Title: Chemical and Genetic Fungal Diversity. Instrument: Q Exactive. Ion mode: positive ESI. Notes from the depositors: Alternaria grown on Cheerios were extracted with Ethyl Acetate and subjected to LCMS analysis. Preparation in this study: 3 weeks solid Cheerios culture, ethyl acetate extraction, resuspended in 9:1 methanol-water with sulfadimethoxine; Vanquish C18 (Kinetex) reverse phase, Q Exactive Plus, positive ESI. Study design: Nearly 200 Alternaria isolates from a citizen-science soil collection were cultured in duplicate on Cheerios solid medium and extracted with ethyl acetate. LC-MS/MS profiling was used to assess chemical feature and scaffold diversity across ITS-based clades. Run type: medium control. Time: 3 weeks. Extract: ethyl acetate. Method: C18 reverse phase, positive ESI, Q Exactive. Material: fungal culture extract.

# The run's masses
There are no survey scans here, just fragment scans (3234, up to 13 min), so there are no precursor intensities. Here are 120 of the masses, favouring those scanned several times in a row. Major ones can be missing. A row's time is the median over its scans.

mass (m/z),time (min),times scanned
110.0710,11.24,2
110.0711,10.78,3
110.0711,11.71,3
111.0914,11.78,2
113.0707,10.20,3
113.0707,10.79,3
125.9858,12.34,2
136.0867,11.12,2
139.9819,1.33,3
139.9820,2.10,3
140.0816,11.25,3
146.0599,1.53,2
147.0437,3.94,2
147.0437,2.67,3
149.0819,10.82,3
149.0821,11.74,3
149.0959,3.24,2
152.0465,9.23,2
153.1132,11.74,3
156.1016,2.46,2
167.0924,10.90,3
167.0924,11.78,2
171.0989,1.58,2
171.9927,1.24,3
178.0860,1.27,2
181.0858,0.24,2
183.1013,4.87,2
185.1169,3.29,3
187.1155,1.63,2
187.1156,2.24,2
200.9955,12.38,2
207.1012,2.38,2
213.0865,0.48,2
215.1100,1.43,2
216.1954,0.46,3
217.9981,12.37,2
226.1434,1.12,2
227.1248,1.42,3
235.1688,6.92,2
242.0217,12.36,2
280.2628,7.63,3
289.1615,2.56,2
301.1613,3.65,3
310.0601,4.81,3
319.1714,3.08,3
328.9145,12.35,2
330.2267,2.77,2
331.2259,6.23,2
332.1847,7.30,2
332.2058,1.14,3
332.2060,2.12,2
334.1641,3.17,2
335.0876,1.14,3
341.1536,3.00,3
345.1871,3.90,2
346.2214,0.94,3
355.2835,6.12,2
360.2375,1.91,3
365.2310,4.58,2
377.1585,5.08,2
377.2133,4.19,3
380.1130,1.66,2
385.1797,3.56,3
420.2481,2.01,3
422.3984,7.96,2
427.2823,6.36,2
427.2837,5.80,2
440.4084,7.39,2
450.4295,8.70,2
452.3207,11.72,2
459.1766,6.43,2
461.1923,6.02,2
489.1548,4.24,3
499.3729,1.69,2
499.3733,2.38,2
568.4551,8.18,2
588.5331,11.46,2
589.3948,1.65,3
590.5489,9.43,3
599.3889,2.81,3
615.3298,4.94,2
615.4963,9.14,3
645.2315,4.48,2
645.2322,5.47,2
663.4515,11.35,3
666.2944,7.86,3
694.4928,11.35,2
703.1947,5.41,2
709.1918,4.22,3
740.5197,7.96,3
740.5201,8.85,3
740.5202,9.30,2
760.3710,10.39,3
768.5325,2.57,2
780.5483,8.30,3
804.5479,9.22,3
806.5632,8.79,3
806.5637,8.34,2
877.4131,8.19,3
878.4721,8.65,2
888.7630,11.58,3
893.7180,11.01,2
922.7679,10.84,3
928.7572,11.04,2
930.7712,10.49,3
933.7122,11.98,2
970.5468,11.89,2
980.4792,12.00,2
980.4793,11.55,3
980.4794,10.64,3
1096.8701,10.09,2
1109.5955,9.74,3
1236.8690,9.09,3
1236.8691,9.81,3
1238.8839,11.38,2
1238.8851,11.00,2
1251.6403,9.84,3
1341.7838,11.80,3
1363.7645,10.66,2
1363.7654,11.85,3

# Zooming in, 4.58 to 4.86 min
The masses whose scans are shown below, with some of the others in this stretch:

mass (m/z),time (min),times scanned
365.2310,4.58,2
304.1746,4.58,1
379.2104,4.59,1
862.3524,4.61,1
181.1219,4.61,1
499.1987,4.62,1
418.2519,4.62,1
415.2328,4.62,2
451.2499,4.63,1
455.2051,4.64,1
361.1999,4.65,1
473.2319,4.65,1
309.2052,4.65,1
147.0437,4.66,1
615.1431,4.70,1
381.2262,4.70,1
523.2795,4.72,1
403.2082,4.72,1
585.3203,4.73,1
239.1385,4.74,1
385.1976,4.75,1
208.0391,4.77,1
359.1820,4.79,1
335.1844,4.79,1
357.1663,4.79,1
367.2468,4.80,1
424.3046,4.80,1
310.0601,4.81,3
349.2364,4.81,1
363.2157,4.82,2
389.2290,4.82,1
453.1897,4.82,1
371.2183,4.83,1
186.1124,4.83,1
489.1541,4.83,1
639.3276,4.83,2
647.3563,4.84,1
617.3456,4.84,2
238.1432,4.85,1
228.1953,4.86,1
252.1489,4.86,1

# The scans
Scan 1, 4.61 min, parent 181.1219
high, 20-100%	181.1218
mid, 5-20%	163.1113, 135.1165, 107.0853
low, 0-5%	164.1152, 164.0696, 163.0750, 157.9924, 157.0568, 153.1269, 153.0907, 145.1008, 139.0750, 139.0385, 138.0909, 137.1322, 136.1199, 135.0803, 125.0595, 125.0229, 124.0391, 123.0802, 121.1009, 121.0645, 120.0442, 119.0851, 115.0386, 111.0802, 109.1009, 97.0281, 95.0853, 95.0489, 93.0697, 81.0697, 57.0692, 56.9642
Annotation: [M+H]+ of C11H16O2, probably Dihydroactinidiolide, CC1(C)CCCC2(C)OC(=O)C=C12. Likely class: Benzofurans.
Structure candidates for C11H16O2 [M+H]+, most likely first: Dihydroactinidiolide, CC1(C)CCCC2(C)OC(=O)C=C12 0.81; not listed 0.19
Assigned peaks: 181.1218 = C11H17O2+ (precursor); 163.1113 = C11H15O+ (H2O lost); 153.1269 = C10H17O+ (CO lost); 153.0907 = C9H13O2+ (C2H4 lost); 145.1008 = C11H13+ (2 H2O lost); 139.0750 = C8H11O2+ (C3H6 lost); 137.1322 = C10H17+ (CO2 lost); 135.1165 = C10H15+ (CH2O2 lost); 135.0803 = C9H11O+ (C2H6O lost); 125.0595 = C7H9O2+ (C4H8 lost); 123.0802 = C8H11O+ (C3H6O lost); 121.1009 = C9H13+ (C2H4O2 lost); 121.0645 = C8H9O+ (C3H8O lost); 119.0851 = C9H11+ (C2H6O2 lost); 111.0802 = C7H11O+ (C4H6O lost); 109.1009 = C8H13+ (C3H4O2 lost); 107.0853 = C8H11+ (C3H6O2 lost); 97.0281 = C5H5O2+ (C6H12 lost); 95.0853 = C7H11+ (C4H6O2 lost); 95.0489 = C6H7O+ (C5H10O lost); 93.0697 = C7H9+ (C4H8O2 lost); 81.0697 = C6H9+ (C5H8O2 lost); 57.0692 = C4H9+ (C7H8O2 lost)

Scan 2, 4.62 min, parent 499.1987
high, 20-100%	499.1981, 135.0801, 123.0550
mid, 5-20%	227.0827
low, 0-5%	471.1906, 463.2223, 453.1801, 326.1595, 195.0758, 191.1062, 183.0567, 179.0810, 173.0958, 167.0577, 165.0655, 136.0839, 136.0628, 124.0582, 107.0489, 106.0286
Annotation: Losses from the precursor: HCl to 463.2223. By mass alone: 135.0801 C9H11O+, 123.0550 C6H7N2O+, 107.0489 C7H7O+.

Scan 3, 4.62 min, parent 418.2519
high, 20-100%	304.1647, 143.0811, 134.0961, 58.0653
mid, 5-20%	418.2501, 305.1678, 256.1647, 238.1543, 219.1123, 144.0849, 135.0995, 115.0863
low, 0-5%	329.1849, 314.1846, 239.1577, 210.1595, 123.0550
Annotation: Ion C22H33N4O4+, likely [M+H]+ of C22H32N4O4; structure open. What was isolated is the M+1 isotope of that ion.

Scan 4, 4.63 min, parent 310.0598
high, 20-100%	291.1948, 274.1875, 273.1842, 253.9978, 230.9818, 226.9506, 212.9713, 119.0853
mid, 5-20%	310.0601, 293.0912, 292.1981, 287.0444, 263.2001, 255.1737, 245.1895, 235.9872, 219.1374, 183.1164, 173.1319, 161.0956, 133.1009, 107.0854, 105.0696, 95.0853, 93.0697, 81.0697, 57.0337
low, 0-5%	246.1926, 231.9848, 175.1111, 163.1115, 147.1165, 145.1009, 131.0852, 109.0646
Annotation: Losses from the precursor: C4H8 to 253.9978. By mass alone: 133.1009 C10H13+, 119.0853 C9H11+, 107.0854 C8H11+, 105.0696 C8H9+, 95.0853 C7H11+, 93.0697 C7H9+, 81.0697 C6H9+, 57.0337 C3H5O+.

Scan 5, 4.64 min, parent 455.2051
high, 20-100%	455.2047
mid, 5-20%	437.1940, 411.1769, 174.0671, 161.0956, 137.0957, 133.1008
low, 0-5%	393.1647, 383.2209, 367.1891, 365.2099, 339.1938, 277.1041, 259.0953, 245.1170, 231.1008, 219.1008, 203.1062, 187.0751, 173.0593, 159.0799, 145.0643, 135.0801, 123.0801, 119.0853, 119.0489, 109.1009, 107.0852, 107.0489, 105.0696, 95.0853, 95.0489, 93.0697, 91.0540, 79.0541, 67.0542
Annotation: Ion C26H31O7+, likely [M+H]+ of C26H30O7; structure open.
Assigned peaks: 455.2047 = C26H31O7+ (precursor); 437.1940 = C26H29O6+ (H2O lost); 383.2209 = C24H31O4+ (C2O3 lost); 367.1891 = C23H27O4+ (C3H4O3 lost); 365.2099 = C24H29O3+ (C2H2O4 lost); 339.1938 = C22H27O3+ (C4H4O4 lost); 259.0953 = C15H15O4+ (C11H16O3 lost); 245.1170 = C15H17O3+; 231.1008 = C14H15O3+; 219.1008 = C13H15O3+; 203.1062 = C13H15O2+; 187.0751 = C12H11O2+; 174.0671 = C11H10O2+•; 173.0593 = C11H9O2+; 161.0956 = C11H13O+; 159.0799 = C11H11O+; 145.0643 = C10H9O+; 137.0957 = C9H13O+; 135.0801 = C9H11O+; 133.1008 = C10H13+; 123.0801 = C8H11O+; 119.0853 = C9H11+; 119.0489 = C8H7O+; 109.1009 = C8H13+; 107.0852 = C8H11+; 107.0489 = C7H7O+; 105.0696 = C8H9+; 95.0853 = C7H11+; 95.0489 = C6H7O+; 93.0697 = C7H9+; 91.0540 = C7H7+; 79.0541 = C6H7+; 67.0542 = C5H7+

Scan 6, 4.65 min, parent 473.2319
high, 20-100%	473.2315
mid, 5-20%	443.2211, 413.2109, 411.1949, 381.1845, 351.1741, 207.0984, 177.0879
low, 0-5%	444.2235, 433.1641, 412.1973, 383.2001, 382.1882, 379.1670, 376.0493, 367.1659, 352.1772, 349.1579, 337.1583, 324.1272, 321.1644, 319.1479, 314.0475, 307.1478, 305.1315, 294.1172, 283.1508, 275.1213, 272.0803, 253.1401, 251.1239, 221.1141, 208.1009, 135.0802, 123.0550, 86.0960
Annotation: Tentative composition C17H34N6NaO8+.
Assigned peaks: 473.2315 = C17H34N6NaO8+ (precursor); 443.2211 = C16H32N6NaO7+ (CH2O lost); 413.2109 = C15H30N6NaO6+ (C2H4O2 lost); 411.1949 = C15H28N6NaO6+ (C2H6O2 lost); 383.2001 = C14H28N6NaO5+ (C3H6O3 lost); 381.1845 = C14H26N6NaO5+ (C3H8O3 lost); 349.1579 = C12H26N2NaO8+ (C5H8N4 lost); 324.1272 = C11H19N5NaO5+ (C6H15NO3 lost); 305.1315 = C10H22N2NaO7+ (C7H12N4O lost); 275.1213 = C9H20N2NaO6+ (C8H14N4O2 lost); 135.0802 = C9H11O+; 123.0550 = C6H7N2O+; 86.0960 = C5H12N+

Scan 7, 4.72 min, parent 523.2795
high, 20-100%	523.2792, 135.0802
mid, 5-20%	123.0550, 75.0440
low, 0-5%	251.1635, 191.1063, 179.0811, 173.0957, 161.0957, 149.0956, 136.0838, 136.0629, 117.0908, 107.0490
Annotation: Ion C30H39N2O6+, likely [M]+ of C30H39N2O6; structure open. Likely class: Benzene and substituted derivatives.
Assigned peaks: 523.2792 = C30H39N2O6+ (precursor); 251.1635 = C15H23O3+; 191.1063 = C12H15O2+; 179.0811 = C9H11N2O2+; 173.0957 = C12H13O+; 161.0957 = C11H13O+; 149.0956 = C10H13O+; 136.0629 = C7H8N2O+•; 135.0802 = C9H11O+; 123.0550 = C6H7N2O+; 117.0908 = C6H13O2+; 107.0490 = C7H7O+; 75.0440 = C3H7O2+

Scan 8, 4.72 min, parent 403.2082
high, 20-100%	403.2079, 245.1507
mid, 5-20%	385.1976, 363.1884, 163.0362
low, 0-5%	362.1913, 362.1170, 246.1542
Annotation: Ion C21H32NaO6+, likely [M+Na]+ of C21H32O6; structure open.
Assigned peaks: 403.2079 = C21H32NaO6+ (precursor); 385.1976 = C21H30NaO5+ (H2O lost); 245.1507 = C14H22NaO2+ (C7H10O4 lost); 163.0362 = C7H8NaO3+

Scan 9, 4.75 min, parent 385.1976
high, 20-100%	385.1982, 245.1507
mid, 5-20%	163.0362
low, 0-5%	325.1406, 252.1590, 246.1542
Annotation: Ion C21H30NaO5+, likely [M+Na]+ of C21H30O5; structure open.
Structure candidates for C21H30O5 [M+Na]+, most likely first: Talarolutin A, CC1CC(=O)C2=C(O1)OC1(C)CCC3C(C)(C)C(O)CC(=O)C3(C)C1C2 0.06; CC1CC(=O)C2=C(O1)OC1(C)CCC3(O)C(C)(C)CCC(=O)C3(C)C1C2 0.04; not listed 0.90
Assigned peaks: 385.1982 = C21H30NaO5+ (precursor); 325.1406 = C18H22NaO4+ (C3H8O lost); 245.1507 = C14H22NaO2+ (C7H8O3 lost); 163.0362 = C7H8NaO3+

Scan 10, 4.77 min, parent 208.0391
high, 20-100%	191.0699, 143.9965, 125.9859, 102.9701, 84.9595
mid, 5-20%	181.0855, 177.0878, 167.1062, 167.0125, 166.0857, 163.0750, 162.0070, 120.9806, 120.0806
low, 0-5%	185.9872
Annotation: Probably not a sample metabolite as such: calcium adduct ion, CaC7H10N3O2+.

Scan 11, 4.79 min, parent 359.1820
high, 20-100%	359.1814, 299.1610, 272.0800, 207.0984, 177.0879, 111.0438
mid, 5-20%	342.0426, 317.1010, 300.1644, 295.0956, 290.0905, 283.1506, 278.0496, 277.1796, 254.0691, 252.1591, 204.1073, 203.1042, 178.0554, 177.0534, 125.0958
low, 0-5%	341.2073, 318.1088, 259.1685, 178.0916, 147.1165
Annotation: Ion C19H28NaO5+, likely [M+Na]+ of C19H28O5; structure open.
Assigned peaks: 359.1814 = C19H28NaO5+ (precursor); 299.1610 = C17H24NaO3+ (C2H4O2 lost); 283.1506 = C13H24NaO5+ (C6H4 lost); 277.1796 = C17H25O3+ (C2H3NaO2 lost); 259.1685 = C17H23O2+ (C2H5NaO3 lost); 207.0984 = C10H16NaO3+ (C9H12O2 lost); 203.1042 = C11H16NaO2+ (C8H12O3 lost); 177.0879 = C9H14NaO2+ (C10H14O3 lost); 177.0534 = C10H9O3+ (C9H19NaO2 lost); 147.1165 = C11H15+; 125.0958 = C8H13O+; 111.0438 = C6H7O2+

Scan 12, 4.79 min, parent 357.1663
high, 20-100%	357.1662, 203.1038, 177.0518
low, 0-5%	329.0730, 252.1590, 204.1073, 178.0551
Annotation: Ion C19H26NaO5+, likely [M+Na]+ of C19H26O5; structure open.
Assigned peaks: 357.1662 = C19H26NaO5+ (precursor); 203.1038 = C11H16NaO2+ (C8H10O3 lost); 177.0518 = C8H10NaO3+ (C11H16O2 lost)

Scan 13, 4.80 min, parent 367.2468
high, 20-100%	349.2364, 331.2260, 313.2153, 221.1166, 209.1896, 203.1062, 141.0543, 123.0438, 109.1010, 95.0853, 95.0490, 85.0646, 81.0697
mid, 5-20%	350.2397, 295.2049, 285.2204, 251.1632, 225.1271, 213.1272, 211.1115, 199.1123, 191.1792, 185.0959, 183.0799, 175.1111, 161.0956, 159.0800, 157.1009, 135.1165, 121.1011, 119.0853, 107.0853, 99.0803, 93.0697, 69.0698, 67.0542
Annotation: Composition C21H35O5+; not identified further. Likely class: Prenol lipids.
Assigned peaks: 349.2364 = C21H33O4+ (H2O lost); 331.2260 = C21H31O3+ (2 H2O lost); 313.2153 = C21H29O2+ (3 H2O lost); 295.2049 = C21H27O+; 285.2204 = C20H29O+; 251.1632 = C15H23O3+ (C6H12O2 lost); 221.1166 = C13H17O3+ (C8H18O2 lost); 209.1896 = C14H25O+ (C7H10O4 lost); 199.1123 = C14H15O+; 191.1792 = C14H23+ (C7H12O5 lost); 185.0959 = C13H13O+; 183.0799 = C13H11O+; 175.1111 = C12H15O+ (C9H20O4 lost); 161.0956 = C11H13O+; 159.0800 = C11H11O+; 157.1009 = C12H13+; 141.0543 = C7H9O3+; 135.1165 = C10H15+; 123.0438 = C7H7O2+; 121.1011 = C9H13+; 119.0853 = C9H11+; 109.1010 = C8H13+; 107.0853 = C8H11+; 99.0803 = C6H11O+; 95.0853 = C7H11+; 95.0490 = C6H7O+; 93.0697 = C7H9+; 85.0646 = C5H9O+; 81.0697 = C6H9+; 69.0698 = C5H9+; 67.0542 = C5H7+

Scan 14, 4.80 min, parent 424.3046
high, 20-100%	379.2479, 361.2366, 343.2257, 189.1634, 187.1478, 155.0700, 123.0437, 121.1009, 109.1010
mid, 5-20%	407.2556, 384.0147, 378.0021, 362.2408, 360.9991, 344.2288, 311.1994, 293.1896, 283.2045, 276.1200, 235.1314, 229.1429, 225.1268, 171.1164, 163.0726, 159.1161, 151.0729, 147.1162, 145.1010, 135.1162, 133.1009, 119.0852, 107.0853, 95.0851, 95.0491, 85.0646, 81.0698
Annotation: Ion C24H42NO5+, likely [M+NH4]+ of C24H38O5; structure open. Likely class: Prenol lipids.
Assigned peaks: 379.2479 = C22H35O5+ (C2H7N lost); 361.2366 = C22H33O4+; 343.2257 = C22H31O3+; 311.1994 = C21H27O2+; 293.1896 = C21H25O+; 235.1314 = C14H19O3+ (C10H23NO2 lost); 229.1429 = C12H21O4+ (C12H21NO lost); 225.1268 = C16H17O+; 189.1634 = C14H21+; 187.1478 = C14H19+; 171.1164 = C13H15+; 159.1161 = C12H15+; 155.0700 = C8H11O3+; 147.1162 = C11H15+; 145.1010 = C11H13+; 135.1162 = C10H15+; 133.1009 = C10H13+; 123.0437 = C7H7O2+; 121.1009 = C9H13+; 119.0852 = C9H11+; 109.1010 = C8H13+; 107.0853 = C8H11+; 95.0851 = C7H11+; 95.0491 = C6H7O+; 85.0646 = C5H9O+; 81.0698 = C6H9+

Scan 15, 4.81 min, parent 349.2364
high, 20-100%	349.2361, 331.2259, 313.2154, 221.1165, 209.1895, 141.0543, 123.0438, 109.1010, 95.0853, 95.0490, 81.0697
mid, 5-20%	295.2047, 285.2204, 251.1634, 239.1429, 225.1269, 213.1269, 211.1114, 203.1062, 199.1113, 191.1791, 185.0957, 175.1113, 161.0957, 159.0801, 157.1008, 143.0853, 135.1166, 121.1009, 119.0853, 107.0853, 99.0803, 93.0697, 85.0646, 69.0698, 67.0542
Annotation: Composition C21H33O4+; not identified further. Likely class: Prenol lipids.
Assigned peaks: 349.2361 = C21H33O4+ (precursor); 331.2259 = C21H31O3+ (H2O lost); 313.2154 = C21H29O2+ (2 H2O lost); 295.2047 = C21H27O+ (3 H2O lost); 285.2204 = C20H29O+ (CH2O2 + H2O lost); 251.1634 = C15H23O3+ (C6H10O lost); 221.1165 = C13H17O3+ (C8H16O lost); 209.1895 = C14H25O+ (C7H8O3 lost); 203.1062 = C13H15O2+ (C8H18O2 lost); 191.1791 = C14H23+ (C7H10O4 lost); 185.0957 = C13H13O+; 175.1113 = C12H15O+ (C9H18O3 lost); 161.0957 = C11H13O+ (C10H20O3 lost); 159.0801 = C11H11O+ (C10H22O3 lost); 157.1008 = C12H13+ (C9H20O4 lost); 143.0853 = C11H11+; 141.0543 = C7H9O3+; 135.1166 = C10H15+; 123.0438 = C7H7O2+; 121.1009 = C9H13+; 119.0853 = C9H11+; 109.1010 = C8H13+; 107.0853 = C8H11+; 99.0803 = C6H11O+; 95.0853 = C7H11+; 95.0490 = C6H7O+; 93.0697 = C7H9+; 85.0646 = C5H9O+; 81.0697 = C6H9+; 69.0698 = C5H9+; 67.0542 = C5H7+

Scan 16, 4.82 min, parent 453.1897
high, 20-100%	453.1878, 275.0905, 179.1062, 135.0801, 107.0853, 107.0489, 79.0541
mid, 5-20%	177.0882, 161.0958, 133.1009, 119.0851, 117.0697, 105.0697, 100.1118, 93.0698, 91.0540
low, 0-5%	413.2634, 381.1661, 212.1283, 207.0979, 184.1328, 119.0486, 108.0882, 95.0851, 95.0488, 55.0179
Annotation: Tentative composition C26H29O7+.
Assigned peaks: 453.1878 = C26H29O7+ (precursor); 275.0905 = C15H15O5+ (C11H14O2 lost); 179.1062 = C11H15O2+; 161.0958 = C11H13O+; 135.0801 = C9H11O+; 133.1009 = C10H13+; 119.0851 = C9H11+; 119.0486 = C8H7O+; 117.0697 = C9H9+; 107.0853 = C8H11+; 107.0489 = C7H7O+; 105.0697 = C8H9+; 95.0851 = C7H11+; 95.0488 = C6H7O+; 93.0698 = C7H9+; 91.0540 = C7H7+; 79.0541 = C6H7+; 55.0179 = C3H3O+

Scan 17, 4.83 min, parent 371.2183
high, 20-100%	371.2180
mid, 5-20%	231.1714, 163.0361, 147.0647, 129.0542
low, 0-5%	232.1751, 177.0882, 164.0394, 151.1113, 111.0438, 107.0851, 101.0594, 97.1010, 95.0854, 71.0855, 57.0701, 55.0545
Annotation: Ion C21H32NaO4+, likely [M+Na]+ of C21H32O4; structure open.
Assigned peaks: 371.2180 = C21H32NaO4+ (precursor); 231.1714 = C14H24NaO+ (C7H8O3 lost); 177.0882 = C9H14NaO2+ (C12H18O2 lost); 163.0361 = C7H8NaO3+; 151.1113 = C10H15O+; 147.0647 = C6H11O4+; 129.0542 = C6H9O3+; 111.0438 = C6H7O2+; 107.0851 = C8H11+; 101.0594 = C5H9O2+; 97.1010 = C7H13+; 95.0854 = C7H11+; 71.0855 = C5H11+; 57.0701 = C4H9+; 55.0545 = C4H7+

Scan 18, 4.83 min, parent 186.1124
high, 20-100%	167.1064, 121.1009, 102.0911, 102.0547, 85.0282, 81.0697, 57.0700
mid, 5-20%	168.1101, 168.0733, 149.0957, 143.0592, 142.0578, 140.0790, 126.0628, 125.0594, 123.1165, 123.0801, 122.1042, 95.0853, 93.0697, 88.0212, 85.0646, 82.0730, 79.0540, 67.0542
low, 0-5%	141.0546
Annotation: Ion C9H16NO3+, likely [M+H]+ of C9H15NO3; structure open.
Structure candidates for C9H15NO3 [M+H]+, most likely first: CC(=O)CC(=O)NC(=O)CC(C)C (in silico) 0.07; 2-methyl-N-(3-oxobutanoyl)butanamide, CCC(C)C(=O)NC(=O)CC(C)=O 0.06; N-(3-oxobutanoyl)pentanamide, CCCCC(=O)NC(=O)CC(C)=O 0.04; not listed 0.83
Assigned peaks: 141.0546 = C7H9O3+ (C2H7N lost); 125.0594 = C7H9O2+ (C2H7NO lost); 123.0801 = C8H11O+ (CH5NO2 lost); 102.0911 = C5H12NO+ (C4H4O2 lost); 102.0547 = C4H8NO2+ (C5H8O lost); 95.0853 = C7H11+ (C2H5NO3 lost); 93.0697 = C7H9+ (C2H7NO3 lost); 85.0646 = C5H9O+ (C4H7NO2 lost); 85.0282 = C4H5O2+ (C5H11NO lost); 81.0697 = C6H9+ (C3H7NO3 lost); 79.0540 = C6H7+ (C3H9NO3 lost); 67.0542 = C5H7+ (C4H9NO3 lost); 57.0700 = C4H9+ (C5H7NO3 lost)

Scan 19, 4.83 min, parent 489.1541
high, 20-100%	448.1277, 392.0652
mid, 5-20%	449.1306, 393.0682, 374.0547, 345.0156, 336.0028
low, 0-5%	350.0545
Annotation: Unassigned.

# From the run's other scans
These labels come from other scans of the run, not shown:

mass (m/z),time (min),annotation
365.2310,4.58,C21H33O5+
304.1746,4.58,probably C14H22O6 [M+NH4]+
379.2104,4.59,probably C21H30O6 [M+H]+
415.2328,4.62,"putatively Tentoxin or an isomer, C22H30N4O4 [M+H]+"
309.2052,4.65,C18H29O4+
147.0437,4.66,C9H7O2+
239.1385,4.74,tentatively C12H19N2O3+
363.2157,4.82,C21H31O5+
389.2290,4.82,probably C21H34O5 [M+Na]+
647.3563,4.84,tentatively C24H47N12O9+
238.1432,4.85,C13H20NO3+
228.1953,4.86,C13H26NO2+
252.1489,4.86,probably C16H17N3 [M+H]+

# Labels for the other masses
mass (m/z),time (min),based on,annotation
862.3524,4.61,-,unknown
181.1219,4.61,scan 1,"likely Dihydroactinidiolide, C11H16O2 [M+H]+"
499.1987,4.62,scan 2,unknown
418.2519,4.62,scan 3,perhaps an isotope peak of C22H33N4O4+
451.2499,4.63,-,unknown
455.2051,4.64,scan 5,probably C26H30O7 [M+H]+
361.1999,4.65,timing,probably [M+H-H2O]+ of the molecule that gives 379.2104 (C21H30O6)
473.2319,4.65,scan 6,tentatively C17H34N6NaO8+
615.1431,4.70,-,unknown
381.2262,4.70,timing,probably [M+H]+ of the molecule that gives 403.2082 (C21H32O6)
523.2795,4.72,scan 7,probably C30H39N2O6 [M]+
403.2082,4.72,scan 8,probably C21H32O6 [M+Na]+
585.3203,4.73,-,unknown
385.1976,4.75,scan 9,probably C21H30O5 [M+Na]+
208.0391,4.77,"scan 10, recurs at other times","probably a calcium adduct ion (perhaps background, or a peak's tail)"
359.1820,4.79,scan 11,probably C19H28O5 [M+Na]+
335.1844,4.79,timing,probably [M+H]+ of the molecule that gives 357.1663 (C19H26O5)
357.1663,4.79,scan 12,probably C19H26O5 [M+Na]+
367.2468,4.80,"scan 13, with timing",probably [M+H]+ of the molecule that gives 389.2290 (C21H34O5)
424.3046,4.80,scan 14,probably C24H38O5 [M+NH4]+
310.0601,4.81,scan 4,unknown
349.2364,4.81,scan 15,C21H33O4+
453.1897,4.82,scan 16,tentatively C26H29O7+
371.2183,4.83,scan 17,probably C21H32O4 [M+Na]+
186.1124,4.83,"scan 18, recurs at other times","probably C9H15NO3 [M+H]+ (perhaps background, or a peak's tail)"
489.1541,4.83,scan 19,unknown
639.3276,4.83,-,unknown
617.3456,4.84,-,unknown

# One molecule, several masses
- At 4.59 min, 2 masses probably come from one molecule, C21H30O6: 379.2104 [M+H]+ and 361.1999 [M+H-H2O]+.
- At 4.72 min, 2 masses probably come from one molecule, C21H32O6: 403.2082 [M+Na]+ and 381.2262 [M+H]+.
- At 4.79 min, 2 masses probably come from one molecule, C19H26O5: 357.1663 [M+Na]+ and 335.1844 [M+H]+.
- At 4.82 min, 2 masses probably come from one molecule, C21H34O5: 389.2290 [M+Na]+ and 367.2468 [M+H]+.